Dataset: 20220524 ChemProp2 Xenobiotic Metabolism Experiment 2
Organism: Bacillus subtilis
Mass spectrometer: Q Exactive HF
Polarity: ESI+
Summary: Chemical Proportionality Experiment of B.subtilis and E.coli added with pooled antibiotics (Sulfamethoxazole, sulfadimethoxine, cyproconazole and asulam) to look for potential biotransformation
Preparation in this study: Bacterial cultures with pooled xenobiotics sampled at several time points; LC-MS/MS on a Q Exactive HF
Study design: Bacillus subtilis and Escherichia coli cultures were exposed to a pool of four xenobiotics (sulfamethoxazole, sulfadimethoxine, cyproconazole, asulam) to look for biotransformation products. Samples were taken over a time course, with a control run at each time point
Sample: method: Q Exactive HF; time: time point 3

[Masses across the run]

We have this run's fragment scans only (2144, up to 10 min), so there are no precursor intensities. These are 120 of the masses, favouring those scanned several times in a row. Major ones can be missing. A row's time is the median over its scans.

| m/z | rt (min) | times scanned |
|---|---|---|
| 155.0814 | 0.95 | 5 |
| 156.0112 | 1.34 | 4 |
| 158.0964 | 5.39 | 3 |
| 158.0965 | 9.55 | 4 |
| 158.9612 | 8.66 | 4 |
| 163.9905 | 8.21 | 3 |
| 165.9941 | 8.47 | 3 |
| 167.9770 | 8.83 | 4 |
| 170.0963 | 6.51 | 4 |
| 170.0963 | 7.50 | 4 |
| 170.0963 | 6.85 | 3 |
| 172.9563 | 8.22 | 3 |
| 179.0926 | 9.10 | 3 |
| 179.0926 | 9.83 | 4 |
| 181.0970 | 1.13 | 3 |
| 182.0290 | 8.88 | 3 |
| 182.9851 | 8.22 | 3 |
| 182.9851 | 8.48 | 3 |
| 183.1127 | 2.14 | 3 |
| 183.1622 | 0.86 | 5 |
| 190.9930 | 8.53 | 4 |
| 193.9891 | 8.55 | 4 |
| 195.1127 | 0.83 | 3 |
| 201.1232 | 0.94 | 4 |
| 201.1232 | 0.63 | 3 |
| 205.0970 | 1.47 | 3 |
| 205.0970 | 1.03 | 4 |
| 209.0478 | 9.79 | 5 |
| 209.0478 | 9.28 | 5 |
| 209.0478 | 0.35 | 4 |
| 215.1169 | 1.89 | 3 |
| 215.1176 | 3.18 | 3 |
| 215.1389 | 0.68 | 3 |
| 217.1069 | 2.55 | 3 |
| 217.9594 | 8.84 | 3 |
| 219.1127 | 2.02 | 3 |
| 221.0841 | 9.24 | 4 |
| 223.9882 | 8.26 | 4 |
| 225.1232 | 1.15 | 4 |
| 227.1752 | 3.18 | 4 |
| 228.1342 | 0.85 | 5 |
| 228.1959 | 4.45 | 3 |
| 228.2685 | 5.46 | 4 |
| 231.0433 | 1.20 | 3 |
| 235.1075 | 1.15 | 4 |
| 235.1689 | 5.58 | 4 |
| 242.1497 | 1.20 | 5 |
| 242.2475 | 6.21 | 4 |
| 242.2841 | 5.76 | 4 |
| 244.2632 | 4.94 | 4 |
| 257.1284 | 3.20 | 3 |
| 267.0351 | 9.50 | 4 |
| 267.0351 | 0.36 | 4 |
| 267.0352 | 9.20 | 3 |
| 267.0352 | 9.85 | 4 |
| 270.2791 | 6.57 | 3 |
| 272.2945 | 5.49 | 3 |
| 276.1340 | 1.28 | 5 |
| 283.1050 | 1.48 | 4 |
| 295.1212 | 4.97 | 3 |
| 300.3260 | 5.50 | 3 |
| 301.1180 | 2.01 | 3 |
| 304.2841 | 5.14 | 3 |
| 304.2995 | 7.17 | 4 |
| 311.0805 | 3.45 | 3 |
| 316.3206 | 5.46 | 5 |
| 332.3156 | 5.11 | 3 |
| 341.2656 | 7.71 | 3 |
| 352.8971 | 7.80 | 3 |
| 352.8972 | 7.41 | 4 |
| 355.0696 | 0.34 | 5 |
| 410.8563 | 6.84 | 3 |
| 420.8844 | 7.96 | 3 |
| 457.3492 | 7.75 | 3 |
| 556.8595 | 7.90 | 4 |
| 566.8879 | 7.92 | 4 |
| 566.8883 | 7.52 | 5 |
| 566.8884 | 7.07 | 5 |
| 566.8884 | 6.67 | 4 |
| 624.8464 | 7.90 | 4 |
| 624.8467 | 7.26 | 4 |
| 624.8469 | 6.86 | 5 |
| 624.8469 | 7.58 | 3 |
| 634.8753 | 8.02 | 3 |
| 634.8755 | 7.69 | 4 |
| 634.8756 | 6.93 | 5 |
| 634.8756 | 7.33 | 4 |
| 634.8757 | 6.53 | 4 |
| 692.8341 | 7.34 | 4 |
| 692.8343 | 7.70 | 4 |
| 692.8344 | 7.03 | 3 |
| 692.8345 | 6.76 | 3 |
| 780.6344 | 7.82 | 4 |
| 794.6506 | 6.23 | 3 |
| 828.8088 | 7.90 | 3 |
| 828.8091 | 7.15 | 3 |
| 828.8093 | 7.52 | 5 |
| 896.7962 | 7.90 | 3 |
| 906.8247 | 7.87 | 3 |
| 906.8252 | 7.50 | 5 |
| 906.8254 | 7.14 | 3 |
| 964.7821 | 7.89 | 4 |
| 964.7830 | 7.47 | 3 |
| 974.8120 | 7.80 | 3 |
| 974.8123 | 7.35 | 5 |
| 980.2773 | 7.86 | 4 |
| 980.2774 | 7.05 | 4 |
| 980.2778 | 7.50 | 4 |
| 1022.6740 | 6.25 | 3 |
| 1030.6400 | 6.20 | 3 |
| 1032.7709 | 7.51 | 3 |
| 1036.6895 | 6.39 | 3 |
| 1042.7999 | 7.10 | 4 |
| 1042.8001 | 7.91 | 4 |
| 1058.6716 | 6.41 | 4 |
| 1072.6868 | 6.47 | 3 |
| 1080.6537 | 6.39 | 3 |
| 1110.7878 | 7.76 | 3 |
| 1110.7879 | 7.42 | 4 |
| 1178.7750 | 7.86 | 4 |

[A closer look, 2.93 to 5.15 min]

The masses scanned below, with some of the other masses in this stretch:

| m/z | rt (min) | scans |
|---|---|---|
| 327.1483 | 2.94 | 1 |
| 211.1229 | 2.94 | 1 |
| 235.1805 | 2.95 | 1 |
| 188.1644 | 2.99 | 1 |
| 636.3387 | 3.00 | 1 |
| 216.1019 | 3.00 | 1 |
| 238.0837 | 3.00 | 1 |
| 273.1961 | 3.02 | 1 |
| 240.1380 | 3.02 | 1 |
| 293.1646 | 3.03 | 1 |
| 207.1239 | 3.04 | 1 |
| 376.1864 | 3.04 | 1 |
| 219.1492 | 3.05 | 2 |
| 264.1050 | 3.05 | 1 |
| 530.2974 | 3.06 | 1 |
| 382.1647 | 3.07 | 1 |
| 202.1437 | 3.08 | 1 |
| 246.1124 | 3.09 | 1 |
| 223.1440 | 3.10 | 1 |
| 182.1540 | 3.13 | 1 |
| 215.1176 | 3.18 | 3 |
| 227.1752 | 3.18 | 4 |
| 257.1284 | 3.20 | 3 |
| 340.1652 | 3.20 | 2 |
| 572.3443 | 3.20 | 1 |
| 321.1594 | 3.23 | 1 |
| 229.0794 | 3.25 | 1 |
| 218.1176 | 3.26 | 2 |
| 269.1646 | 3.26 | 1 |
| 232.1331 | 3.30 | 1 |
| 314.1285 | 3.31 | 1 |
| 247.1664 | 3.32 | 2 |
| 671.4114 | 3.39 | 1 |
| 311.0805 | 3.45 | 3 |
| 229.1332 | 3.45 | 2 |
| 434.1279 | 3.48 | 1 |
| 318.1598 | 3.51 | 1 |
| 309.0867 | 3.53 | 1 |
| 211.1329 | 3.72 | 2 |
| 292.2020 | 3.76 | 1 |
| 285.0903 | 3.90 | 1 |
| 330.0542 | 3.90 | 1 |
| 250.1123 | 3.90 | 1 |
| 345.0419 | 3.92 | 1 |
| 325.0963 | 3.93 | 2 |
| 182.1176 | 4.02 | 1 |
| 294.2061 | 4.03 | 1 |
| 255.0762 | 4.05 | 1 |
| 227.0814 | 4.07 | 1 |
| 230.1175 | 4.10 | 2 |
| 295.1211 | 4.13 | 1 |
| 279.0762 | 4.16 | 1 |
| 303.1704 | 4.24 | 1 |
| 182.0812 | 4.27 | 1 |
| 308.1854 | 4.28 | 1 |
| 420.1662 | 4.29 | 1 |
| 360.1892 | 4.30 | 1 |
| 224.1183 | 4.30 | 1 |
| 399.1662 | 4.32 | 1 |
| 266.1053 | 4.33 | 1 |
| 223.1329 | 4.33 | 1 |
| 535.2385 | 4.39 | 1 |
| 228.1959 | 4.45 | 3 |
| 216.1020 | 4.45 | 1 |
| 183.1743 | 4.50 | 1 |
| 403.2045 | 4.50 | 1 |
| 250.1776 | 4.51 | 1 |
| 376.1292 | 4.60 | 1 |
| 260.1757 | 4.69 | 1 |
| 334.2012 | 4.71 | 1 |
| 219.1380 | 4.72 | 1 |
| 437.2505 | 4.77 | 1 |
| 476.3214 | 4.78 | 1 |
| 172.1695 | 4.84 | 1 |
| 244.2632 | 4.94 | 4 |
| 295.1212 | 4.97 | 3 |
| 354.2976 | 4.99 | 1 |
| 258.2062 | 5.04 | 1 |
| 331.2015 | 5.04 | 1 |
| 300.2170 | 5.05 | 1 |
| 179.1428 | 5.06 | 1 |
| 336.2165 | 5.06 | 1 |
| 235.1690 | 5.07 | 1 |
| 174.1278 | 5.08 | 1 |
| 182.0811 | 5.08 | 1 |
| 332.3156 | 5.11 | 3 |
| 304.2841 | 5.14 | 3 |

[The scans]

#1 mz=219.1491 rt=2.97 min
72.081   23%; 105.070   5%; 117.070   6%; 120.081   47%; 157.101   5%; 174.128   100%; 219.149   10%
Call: Composition C13H19N2O+; not identified further. Estimated probability 1.00. Class: Carboxylic acids and derivatives.
Fragment ions:
  m/z 219.149 C13H19N2O+ precursor
  m/z 174.128 C12H16N+
  m/z 157.101 C12H13+
  m/z 120.081 C8H10N+
  m/z 117.070 C9H9+
  m/z 105.070 C8H9+
  m/z 72.081 C4H10N+

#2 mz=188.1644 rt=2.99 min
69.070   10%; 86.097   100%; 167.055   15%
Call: Ion C10H22NO2+, likely [M+H]+ of C10H21NO2; structure open. Estimated probability 0.95.
Fragment ions:
  m/z 86.097 C5H12N+
  m/z 69.070 C5H9+

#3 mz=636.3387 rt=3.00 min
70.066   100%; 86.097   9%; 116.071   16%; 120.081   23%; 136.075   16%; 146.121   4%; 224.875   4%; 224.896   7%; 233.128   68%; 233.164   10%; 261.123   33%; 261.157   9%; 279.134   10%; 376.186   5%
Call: Ion C34H46N5O7+, likely [M+H]+ of C34H45N5O7; structure open. Estimated probability 0.99.
Fragment ions:
  m/z 376.186 C19H26N3O5+
  m/z 279.134 C14H19N2O4+
  m/z 261.123 C14H17N2O3+
  m/z 233.164 C14H21N2O+
  m/z 233.128 C13H17N2O2+
  m/z 136.075 C8H10NO+
  m/z 120.081 C8H10N+
  m/z 116.071 C5H10NO2+
  m/z 86.097 C5H12N+
  m/z 70.066 C4H8N+
Structure candidates for C34H45N5O7 [M+H]+, most likely first:
  CCC(C)C(NC(=O)C(N)Cc1ccccc1)C(=O)N1CCCC1C(=O)NC(Cc1ccc(O)cc1)C(=O)N1CCCC1C(=O)O (in silico) (7%)
  CC(C)CC(NC(=O)C(N)Cc1ccccc1)C(=O)N1CCCC1C(=O)NC(Cc1ccc(O)cc1)C(=O)N1CCCC1C(=O)O (in silico) (3%)
  something else (90%)

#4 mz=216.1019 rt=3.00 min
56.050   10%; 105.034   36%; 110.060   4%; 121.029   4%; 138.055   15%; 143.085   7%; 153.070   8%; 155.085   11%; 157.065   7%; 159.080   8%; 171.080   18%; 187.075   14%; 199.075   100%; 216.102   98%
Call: Ion C13H14NO2+, likely [M+H]+ of C13H13NO2; structure open. Estimated probability 0.81.
Fragment ions:
  m/z 216.102 C13H14NO2+ precursor
  m/z 199.075 C13H11O2+
  m/z 187.075 C12H11O2+
  m/z 171.080 C12H11O+
  m/z 159.080 C11H11O+
  m/z 157.065 C11H9O+
  m/z 155.085 C12H11+
  m/z 153.070 C12H9+
  m/z 143.085 C11H11+
  m/z 138.055 C7H8NO2+
  m/z 121.029 C7H5O2+
  m/z 110.060 C6H8NO+
  m/z 105.034 C7H5O+
  m/z 56.050 C3H6N+

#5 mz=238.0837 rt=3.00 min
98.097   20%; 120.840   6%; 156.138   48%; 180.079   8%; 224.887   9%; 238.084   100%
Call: Comes out with scan 4, and together they fit one molecule, C13H13NO2, as [M+H]+ there and [M+Na]+ here. So this ion is probably C13H13NNaO2+.

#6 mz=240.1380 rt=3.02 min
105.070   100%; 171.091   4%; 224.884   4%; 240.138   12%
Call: Composition C16H18NO+; not identified further. Estimated probability 0.99.
Fragment ions:
  m/z 240.138 C16H18NO+ precursor
  m/z 105.070 C8H9+

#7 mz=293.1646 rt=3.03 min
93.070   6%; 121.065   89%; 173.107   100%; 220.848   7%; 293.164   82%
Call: Composition C19H21N2O+; not identified further. Estimated probability 1.00.
Fragment ions:
  m/z 293.164 C19H21N2O+ precursor
  m/z 173.107 C11H13N2+
  m/z 121.065 C8H9O+
  m/z 93.070 C7H9+

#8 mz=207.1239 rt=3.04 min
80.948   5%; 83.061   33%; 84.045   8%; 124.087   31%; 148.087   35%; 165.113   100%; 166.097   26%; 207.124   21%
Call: Composition C10H15N4O+; not identified further. Estimated probability 1.00.
Fragment ions:
  m/z 207.124 C10H15N4O+ precursor
  m/z 166.097 C8H12N3O+
  m/z 165.113 C8H13N4+
  m/z 148.087 C8H10N3+
  m/z 124.087 C6H10N3+
  m/z 84.045 C4H6NO+
  m/z 83.061 C4H7N2+

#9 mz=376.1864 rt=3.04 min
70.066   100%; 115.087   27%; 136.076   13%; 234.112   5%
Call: Ion C19H26N3O5+, likely [M+H]+ of C19H25N3O5; structure open. Estimated probability 0.97. Class: Carboxylic acids and derivatives.
Fragment ions:
  m/z 234.112 C13H16NO3+
  m/z 136.076 C8H10NO+
  m/z 115.087 C5H11N2O+
  m/z 70.066 C4H8N+
Structure candidates for C19H25N3O5 [M+H]+, most likely first:
  CC(C)C(=O)C(=O)NC(Cc1ccc(O)cc1)C(=O)N1CCCC1C(N)=O (in silico) (14%)
  something else (86%)

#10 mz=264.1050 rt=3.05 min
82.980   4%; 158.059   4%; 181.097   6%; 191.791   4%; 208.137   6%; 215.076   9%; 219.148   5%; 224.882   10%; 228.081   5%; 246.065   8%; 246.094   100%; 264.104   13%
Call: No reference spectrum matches. Candidate ion formulas, none certain: C14H18NO2S+ 0.30. Losses from the precursor: H2O to 246.094.

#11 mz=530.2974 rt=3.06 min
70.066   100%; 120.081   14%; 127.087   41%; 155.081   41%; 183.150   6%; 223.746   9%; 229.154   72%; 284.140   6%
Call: Ion C27H40N5O6+, likely [M+H]+ of C27H39N5O6; structure open. Estimated probability 0.97. Class: Polypeptides.
Fragment ions:
  m/z 284.140 C16H18N3O2+
  m/z 229.154 C11H21N2O3+
  m/z 183.150 C10H19N2O+
  m/z 155.081 C7H11N2O2+
  m/z 127.087 C6H11N2O+
  m/z 120.081 C8H10N+
  m/z 70.066 C4H8N+
Structure candidates for C27H39N5O6 [M+H]+, most likely first:
  CCC(C)C(NC(=O)C1CCCN1C(=O)C(Cc1ccccc1)NC(=O)C1CCCN1C(=O)CN)C(=O)O (49%)
  CC(C)CC(NC(=O)C1CCCN1C(=O)C(Cc1ccccc1)NC(=O)C1CCCN1C(=O)CN)C(=O)O (21%)
  something else (30%)

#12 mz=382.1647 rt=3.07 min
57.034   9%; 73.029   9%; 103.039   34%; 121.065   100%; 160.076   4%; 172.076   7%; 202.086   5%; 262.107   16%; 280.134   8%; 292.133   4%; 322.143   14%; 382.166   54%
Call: Composition C22H24NO5+; not identified further. Estimated probability 0.99.
Fragment ions:
  m/z 382.166 C22H24NO5+ precursor
  m/z 292.133 C19H18NO2+
  m/z 280.134 C18H18NO2+
  m/z 262.107 C14H16NO4+
  m/z 202.086 C12H12NO2+
  m/z 172.076 C11H10NO+
  m/z 160.076 C10H10NO+
  m/z 121.065 C8H9O+
  m/z 103.039 C4H7O3+
  m/z 73.029 C3H5O2+
  m/z 57.034 C3H5O+

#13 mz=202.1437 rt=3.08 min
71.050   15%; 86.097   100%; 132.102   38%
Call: Ion C10H20NO3+, likely [M+H]+ of C10H19NO3; structure open. Estimated probability 1.00. Class: Carboxylic acids and derivatives.
Fragment ions:
  m/z 132.102 C6H14NO2+
  m/z 86.097 C5H12N+
  m/z 71.050 C4H7O+

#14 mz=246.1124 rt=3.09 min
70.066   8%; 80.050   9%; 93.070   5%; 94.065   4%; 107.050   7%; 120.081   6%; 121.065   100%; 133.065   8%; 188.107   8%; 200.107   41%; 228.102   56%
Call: Composition C14H16NO3+; not identified further. Estimated probability 1.00.
Fragment ions:
  m/z 228.102 C14H14NO2+
  m/z 200.107 C13H14NO+
  m/z 188.107 C12H14NO+
  m/z 133.065 C9H9O+
  m/z 121.065 C8H9O+
  m/z 120.081 C8H10N+
  m/z 107.050 C7H7O+
  m/z 94.065 C6H8N+
  m/z 93.070 C7H9+
  m/z 80.050 C5H6N+
  m/z 70.066 C4H8N+

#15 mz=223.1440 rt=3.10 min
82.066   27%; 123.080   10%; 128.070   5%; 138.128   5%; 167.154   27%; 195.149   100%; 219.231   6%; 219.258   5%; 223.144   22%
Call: Composition C12H19N2O2+; not identified further. Estimated probability 1.00. Class: Carboxylic acids and derivatives.
Fragment ions:
  m/z 223.144 C12H19N2O2+ precursor
  m/z 195.149 C11H19N2O+
  m/z 167.154 C10H19N2+
  m/z 138.128 C9H16N+
  m/z 128.070 C6H10NO2+
  m/z 123.080 C8H11O+
  m/z 82.066 C5H8N+

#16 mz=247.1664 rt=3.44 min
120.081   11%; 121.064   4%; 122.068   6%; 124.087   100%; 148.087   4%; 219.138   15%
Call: Ion formula probably C12H19N6+. This spectrum alone may not be enough to confirm it. Estimated probability 0.77.
Fragment ions:
  m/z 148.087 C8H10N3+
  m/z 124.087 C6H10N3+
  m/z 120.081 C8H10N+

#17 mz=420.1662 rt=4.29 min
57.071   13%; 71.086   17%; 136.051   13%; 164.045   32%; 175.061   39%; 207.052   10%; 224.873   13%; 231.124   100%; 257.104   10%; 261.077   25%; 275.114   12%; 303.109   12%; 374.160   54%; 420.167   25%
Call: Ion C22H22N5O4+, likely [M+H]+ of C22H21N5O4; structure open. Estimated probability 0.84. Class: Carboxylic acids and derivatives.
Fragment ions:
  m/z 420.167 C22H22N5O4+ precursor
  m/z 374.160 C21H20N5O2+
  m/z 303.109 C14H15N4O4+
  m/z 275.114 C13H15N4O3+
  m/z 261.077 C15H9N4O+
  m/z 257.104 C13H13N4O2+
  m/z 231.124 C12H15N4O+
  m/z 207.052 C8H7N4O3+
  m/z 175.061 C8H7N4O+
  m/z 164.045 C7H6N3O2+
  m/z 136.051 C6H6N3O+
  m/z 71.086 C5H11+
  m/z 57.071 C4H9+

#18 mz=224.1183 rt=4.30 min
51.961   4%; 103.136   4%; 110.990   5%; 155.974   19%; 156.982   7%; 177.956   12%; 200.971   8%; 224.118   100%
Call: Reads as inorganic or metal-containing ion. Estimated probability 0.80.

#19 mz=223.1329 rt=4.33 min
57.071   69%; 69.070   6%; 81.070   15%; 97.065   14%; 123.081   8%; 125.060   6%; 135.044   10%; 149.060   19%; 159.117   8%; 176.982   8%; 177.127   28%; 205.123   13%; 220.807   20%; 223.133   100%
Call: Ion C13H19O3+, likely [M+H]+ of C13H18O3; structure open. Estimated probability 0.90.
Fragment ions:
  m/z 223.133 C13H19O3+ precursor
  m/z 205.123 C13H17O2+
  m/z 177.127 C12H17O+
  m/z 159.117 C12H15+
  m/z 149.060 C9H9O2+
  m/z 135.044 C8H7O2+
  m/z 125.060 C7H9O2+
  m/z 123.081 C8H11O+
  m/z 97.065 C6H9O+
  m/z 81.070 C6H9+
  m/z 69.070 C5H9+
  m/z 57.071 C4H9+

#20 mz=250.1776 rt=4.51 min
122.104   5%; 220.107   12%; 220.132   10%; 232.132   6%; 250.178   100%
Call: Composition C13H25NNaO2+; not identified further. This ion alone may not settle the call.

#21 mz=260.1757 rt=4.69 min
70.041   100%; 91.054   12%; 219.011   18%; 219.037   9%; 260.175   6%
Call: Ion C15H22N3O+, likely [M+H]+ of C15H21N3O; structure open. Estimated probability 0.77.
Fragment ions:
  m/z 260.175 C15H22N3O+ precursor
  m/z 91.054 C7H7+
Structure candidates for C15H21N3O [M+H]+, most likely first:
  Simufilam, CN1CCC2(CC1)NCC(=O)N2Cc1ccccc1 (10%)
  something else (90%)

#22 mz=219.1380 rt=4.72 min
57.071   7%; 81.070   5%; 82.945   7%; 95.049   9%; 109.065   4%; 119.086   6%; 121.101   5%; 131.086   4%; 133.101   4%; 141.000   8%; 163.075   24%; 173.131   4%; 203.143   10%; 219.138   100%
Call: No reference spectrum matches. Candidate ion formulas, none certain: C14H19O2+ 0.78. If C14H19O2+: assigned ions: 163.075 C10H11O2+, 133.101 C10H13+, 131.086 C10H11+, 121.101 C9H13+, 119.086 C9H11+, 109.065 C7H9O+, 95.049 C6H7O+, 81.070 C6H9+, 57.071 C4H9+. Losses from the precursor: C4H8 to 163.075.

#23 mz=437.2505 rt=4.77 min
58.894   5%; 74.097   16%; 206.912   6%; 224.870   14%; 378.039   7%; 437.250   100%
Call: Ion formula probably C22H38NaO7+. This ion alone may not settle the call.

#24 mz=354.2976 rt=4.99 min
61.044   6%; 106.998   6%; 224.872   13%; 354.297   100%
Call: Composition C19H41NNaO3+; not identified further. This ion alone may not settle the call.

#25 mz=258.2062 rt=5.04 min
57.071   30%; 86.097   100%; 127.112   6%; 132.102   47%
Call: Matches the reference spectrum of Leu-C8:0. Formula C14H27NO3, ion [M+H]+, structure CCCCCCCC(=O)NC(CC(C)C)C(=O)O. Stereochemistry is not determined.
Fragment ions:
  m/z 132.102 C6H14NO2+
  m/z 127.112 C8H15O+
  m/z 86.097 C5H12N+
  m/z 57.071 C4H9+

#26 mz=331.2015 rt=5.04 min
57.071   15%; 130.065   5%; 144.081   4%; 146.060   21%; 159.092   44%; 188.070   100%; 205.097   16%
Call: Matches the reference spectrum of Trp-C8:0. Formula C19H26N2O3, ion [M+H]+, structure CCCCCCCC(=O)NC(Cc1c[nH]c2ccccc12)C(=O)O.
Fragment ions:
  m/z 205.097 C11H13N2O2+
  m/z 188.070 C11H10NO2+
  m/z 159.092 C10H11N2+ tryptophan immonium
  m/z 146.060 C9H8NO+
  m/z 144.081 C10H10N+
  m/z 130.065 C9H8N+ indolylmethyl (quinolinium)
  m/z 57.071 C4H9+

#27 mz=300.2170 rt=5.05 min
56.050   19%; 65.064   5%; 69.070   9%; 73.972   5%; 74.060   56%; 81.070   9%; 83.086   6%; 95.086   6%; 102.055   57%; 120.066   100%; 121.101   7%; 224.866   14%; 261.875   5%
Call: Ion C16H30NO4+, likely [M+H]+ of C16H29NO4; structure open. Estimated probability 0.95. Class: Carboxylic acids and derivatives.
Fragment ions:
  m/z 121.101 C9H13+
  m/z 120.066 C4H10NO3+
  m/z 102.055 C4H8NO2+
  m/z 95.086 C7H11+
  m/z 83.086 C6H11+
  m/z 81.070 C6H9+
  m/z 74.060 C3H8NO+
  m/z 69.070 C5H9+
  m/z 56.050 C3H6N+

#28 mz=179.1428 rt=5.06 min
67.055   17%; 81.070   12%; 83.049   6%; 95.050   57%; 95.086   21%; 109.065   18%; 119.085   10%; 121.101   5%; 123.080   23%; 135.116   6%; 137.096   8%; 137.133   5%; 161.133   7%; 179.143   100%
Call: Composition C12H19O+; not identified further. Estimated probability 1.00.
Fragment ions:
  m/z 179.143 C12H19O+ precursor
  m/z 161.133 C12H17+
  m/z 137.133 C10H17+
  m/z 137.096 C9H13O+
  m/z 135.116 C10H15+
  m/z 123.080 C8H11O+
  m/z 121.101 C9H13+
  m/z 119.085 C9H11+
  m/z 109.065 C7H9O+
  m/z 95.086 C7H11+
  m/z 95.050 C6H7O+
  m/z 83.049 C5H7O+
  m/z 81.070 C6H9+
  m/z 67.055 C5H7+

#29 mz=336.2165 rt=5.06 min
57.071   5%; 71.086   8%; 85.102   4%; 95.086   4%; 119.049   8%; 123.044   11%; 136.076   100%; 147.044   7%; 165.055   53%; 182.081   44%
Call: Putatively C10:0 N-Acyl Tyrosine (C19H29NO4, [M+H]+): CCCCCCCCCC(=O)NC(Cc1ccc(O)cc1)C(=O)O A positional isomer or stereoisomer could give the same spectrum. Class: Organic acids and derivatives > Carboxylic acids and derivatives.
Fragment ions:
  m/z 182.081 C9H12NO3+
  m/z 165.055 C9H9O3+
  m/z 147.044 C9H7O2+
  m/z 136.076 C8H10NO+ tyrosine immonium
  m/z 123.044 C7H7O2+
  m/z 119.049 C8H7O+
  m/z 95.086 C7H11+
  m/z 85.102 C6H13+
  m/z 71.086 C5H11+
  m/z 57.071 C4H9+

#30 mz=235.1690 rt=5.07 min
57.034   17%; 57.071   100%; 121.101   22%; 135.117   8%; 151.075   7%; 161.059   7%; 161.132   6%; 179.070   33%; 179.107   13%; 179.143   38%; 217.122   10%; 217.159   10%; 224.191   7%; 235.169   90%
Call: Ion C15H23O2+, likely [M+H]+ of C15H22O2; structure open. Estimated probability 0.95.
Fragment ions:
  m/z 235.169 C15H23O2+ precursor
  m/z 217.159 C15H21O+
  m/z 179.143 C12H19O+
  m/z 179.107 C11H15O2+
  m/z 161.132 C12H17+
  m/z 151.075 C9H11O2+
  m/z 135.117 C10H15+
  m/z 121.101 C9H13+
  m/z 57.071 C4H9+
  m/z 57.034 C3H5O+

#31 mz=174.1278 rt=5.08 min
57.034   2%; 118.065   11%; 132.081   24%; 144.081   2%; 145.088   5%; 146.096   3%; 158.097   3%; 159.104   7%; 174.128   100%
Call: [M+H]+, C12H15N, CC1=CC(C)(C)Nc2ccccc21, 2,2,4-Trimethyl-1,2-dihydroquinoline [level 2] A positional isomer or stereoisomer could give the same spectrum. Belongs to Organoheterocyclic compounds / Quinolines and derivatives.
Fragment ions:
  m/z 174.128 C12H16N+ precursor
  m/z 159.104 C11H13N+•
  m/z 158.097 C11H12N+
  m/z 145.088 C10H11N+•
  m/z 144.081 C10H10N+
  m/z 132.081 C9H10N+
  m/z 118.065 C8H8N+

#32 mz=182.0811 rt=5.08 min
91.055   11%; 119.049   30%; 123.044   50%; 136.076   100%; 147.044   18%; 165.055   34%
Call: Neutral formula C9H11NO3 ([M+H]+); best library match Tyrosine, SMILES NC(Cc1ccc(O)cc1)C(=O)O. Class: Organic acids and derivatives / Carboxylic acids and derivatives.
Fragment ions:
  m/z 165.055 C9H9O3+
  m/z 147.044 C9H7O2+
  m/z 136.076 C8H10NO+
  m/z 123.044 C7H7O2+
  m/z 119.049 C8H7O+
  m/z 91.055 C7H7+

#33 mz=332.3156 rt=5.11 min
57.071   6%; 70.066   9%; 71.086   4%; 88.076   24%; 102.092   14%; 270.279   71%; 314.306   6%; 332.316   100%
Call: Ion C19H42NO3+, likely [M+H]+ of C19H41NO3; structure open. Estimated probability 0.92. Class: Organonitrogen compounds.
Fragment ions:
  m/z 332.316 C19H42NO3+ precursor
  m/z 314.306 C19H40NO2+
  m/z 270.279 C17H36NO+
  m/z 102.092 C5H12NO+
  m/z 88.076 C4H10NO+
  m/z 71.086 C5H11+
  m/z 70.066 C4H8N+
  m/z 57.071 C4H9+
Structure candidates for C19H41NO3 [M+H]+, most likely first:
  CCCCCCCCCCCCCN(CCO)CCOCCO (in silico) (20%)
  something else (80%)

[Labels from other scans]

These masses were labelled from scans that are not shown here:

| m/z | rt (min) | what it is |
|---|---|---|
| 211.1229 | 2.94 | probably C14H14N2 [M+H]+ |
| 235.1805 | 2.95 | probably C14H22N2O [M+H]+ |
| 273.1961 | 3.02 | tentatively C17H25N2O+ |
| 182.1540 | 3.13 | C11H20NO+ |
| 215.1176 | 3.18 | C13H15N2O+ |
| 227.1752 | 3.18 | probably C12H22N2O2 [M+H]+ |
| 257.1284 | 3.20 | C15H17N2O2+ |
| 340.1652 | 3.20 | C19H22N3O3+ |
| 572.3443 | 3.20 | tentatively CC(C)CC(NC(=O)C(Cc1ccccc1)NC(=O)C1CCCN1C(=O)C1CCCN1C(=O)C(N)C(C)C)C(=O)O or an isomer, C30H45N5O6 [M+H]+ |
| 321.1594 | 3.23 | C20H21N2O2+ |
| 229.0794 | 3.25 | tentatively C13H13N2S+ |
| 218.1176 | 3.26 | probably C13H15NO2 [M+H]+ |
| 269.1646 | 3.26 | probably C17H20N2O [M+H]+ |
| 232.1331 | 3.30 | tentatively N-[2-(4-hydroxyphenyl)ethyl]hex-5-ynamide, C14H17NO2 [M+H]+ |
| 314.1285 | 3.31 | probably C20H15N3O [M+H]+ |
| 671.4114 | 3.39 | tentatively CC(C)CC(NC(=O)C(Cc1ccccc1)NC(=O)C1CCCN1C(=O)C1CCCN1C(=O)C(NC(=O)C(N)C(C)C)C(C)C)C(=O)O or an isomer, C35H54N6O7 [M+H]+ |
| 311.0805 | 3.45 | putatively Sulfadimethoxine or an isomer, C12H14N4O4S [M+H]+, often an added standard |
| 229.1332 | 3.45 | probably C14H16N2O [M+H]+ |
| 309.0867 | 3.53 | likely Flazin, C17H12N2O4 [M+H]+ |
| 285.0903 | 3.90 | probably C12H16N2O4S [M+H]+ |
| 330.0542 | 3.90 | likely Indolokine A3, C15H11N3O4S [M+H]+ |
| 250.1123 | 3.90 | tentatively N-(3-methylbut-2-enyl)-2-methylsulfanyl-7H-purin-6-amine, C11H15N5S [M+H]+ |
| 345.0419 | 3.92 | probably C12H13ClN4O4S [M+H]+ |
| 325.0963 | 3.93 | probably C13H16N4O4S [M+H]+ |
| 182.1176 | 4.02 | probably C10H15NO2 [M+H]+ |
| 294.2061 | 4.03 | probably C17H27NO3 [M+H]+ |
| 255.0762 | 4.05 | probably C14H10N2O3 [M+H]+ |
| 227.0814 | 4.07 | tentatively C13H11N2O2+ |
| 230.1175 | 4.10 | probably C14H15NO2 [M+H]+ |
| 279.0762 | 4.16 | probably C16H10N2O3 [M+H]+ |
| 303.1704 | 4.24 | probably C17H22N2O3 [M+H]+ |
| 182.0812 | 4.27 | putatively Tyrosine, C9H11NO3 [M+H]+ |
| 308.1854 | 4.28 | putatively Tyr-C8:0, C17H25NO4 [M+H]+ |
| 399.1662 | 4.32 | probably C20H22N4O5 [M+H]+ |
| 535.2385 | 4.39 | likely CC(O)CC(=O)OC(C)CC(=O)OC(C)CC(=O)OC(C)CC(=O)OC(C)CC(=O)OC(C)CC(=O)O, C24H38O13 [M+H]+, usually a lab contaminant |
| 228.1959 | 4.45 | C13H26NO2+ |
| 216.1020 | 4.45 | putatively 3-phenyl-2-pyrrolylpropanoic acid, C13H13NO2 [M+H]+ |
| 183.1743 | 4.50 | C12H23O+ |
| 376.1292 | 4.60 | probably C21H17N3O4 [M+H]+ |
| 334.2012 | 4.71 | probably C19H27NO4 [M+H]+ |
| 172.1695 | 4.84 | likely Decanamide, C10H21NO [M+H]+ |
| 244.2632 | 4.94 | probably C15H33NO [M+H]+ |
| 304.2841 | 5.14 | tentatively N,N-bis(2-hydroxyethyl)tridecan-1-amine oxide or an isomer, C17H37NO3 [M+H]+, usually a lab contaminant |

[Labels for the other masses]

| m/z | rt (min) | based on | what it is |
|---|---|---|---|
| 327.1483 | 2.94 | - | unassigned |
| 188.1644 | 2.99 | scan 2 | probably C10H21NO2 [M+H]+ |
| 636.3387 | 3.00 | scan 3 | probably C34H45N5O7 [M+H]+ |
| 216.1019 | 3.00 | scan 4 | probably C13H13NO2 [M+H]+ |
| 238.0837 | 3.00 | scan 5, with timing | probably [M+Na]+ of the molecule that gives 216.1019 (C13H13NO2) |
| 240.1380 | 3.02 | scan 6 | C16H18NO+ |
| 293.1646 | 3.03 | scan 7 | C19H21N2O+ |
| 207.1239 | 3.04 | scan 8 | C10H15N4O+ |
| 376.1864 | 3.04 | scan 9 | probably C19H25N3O5 [M+H]+ |
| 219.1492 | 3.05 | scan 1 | C13H19N2O+ |
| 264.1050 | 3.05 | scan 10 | unassigned |
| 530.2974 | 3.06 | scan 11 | probably C27H39N5O6 [M+H]+ |
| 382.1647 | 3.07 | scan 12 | C22H24NO5+ |
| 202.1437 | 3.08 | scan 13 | probably C10H19NO3 [M+H]+ |
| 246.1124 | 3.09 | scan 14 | C14H16NO3+ |
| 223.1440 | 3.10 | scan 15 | C12H19N2O2+ |
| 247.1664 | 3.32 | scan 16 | tentatively C12H19N6+ |
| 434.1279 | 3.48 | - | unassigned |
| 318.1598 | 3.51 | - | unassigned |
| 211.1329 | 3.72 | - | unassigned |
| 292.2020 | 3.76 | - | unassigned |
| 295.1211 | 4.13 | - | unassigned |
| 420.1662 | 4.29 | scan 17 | probably C22H21N5O4 [M+H]+ |
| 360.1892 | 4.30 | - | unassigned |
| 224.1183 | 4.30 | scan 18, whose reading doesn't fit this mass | unassigned |
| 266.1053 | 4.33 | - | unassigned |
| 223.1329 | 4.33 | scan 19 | probably C13H18O3 [M+H]+ |
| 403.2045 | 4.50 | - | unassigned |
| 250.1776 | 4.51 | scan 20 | probably C13H25NNaO2+ |
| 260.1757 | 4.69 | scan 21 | probably C15H21N3O [M+H]+ |
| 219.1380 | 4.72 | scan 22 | unassigned |
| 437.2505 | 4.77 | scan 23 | tentatively C22H38NaO7+ |
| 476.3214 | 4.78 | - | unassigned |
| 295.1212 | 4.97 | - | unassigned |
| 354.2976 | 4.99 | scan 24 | probably C19H41NNaO3+ |
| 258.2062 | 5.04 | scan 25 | putatively Leu-C8:0 or an isomer, C14H27NO3 [M+H]+ |
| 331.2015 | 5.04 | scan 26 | putatively Trp-C8:0, C19H26N2O3 [M+H]+ |
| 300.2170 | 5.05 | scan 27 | probably C16H29NO4 [M+H]+ |
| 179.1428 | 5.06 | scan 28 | C12H19O+ |
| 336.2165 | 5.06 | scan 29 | putatively C10:0 N-Acyl Tyrosine, C19H29NO4 [M+H]+ |
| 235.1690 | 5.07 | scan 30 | probably C15H22O2 [M+H]+ |
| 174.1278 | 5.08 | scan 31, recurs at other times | putatively 2,2,4-Trimethyl-1,2-dihydroquinoline, C12H15N [M+H]+, usually a lab contaminant (perhaps background, or a peak's tail) |
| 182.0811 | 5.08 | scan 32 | putatively Tyrosine, C9H11NO3 [M+H]+ |
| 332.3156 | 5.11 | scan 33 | probably C19H41NO3 [M+H]+ |

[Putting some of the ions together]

- At 3.00 min, 2 masses probably come from one molecule, C13H13NO2: 216.1019 [M+H]+ and 238.0837 [M+Na]+.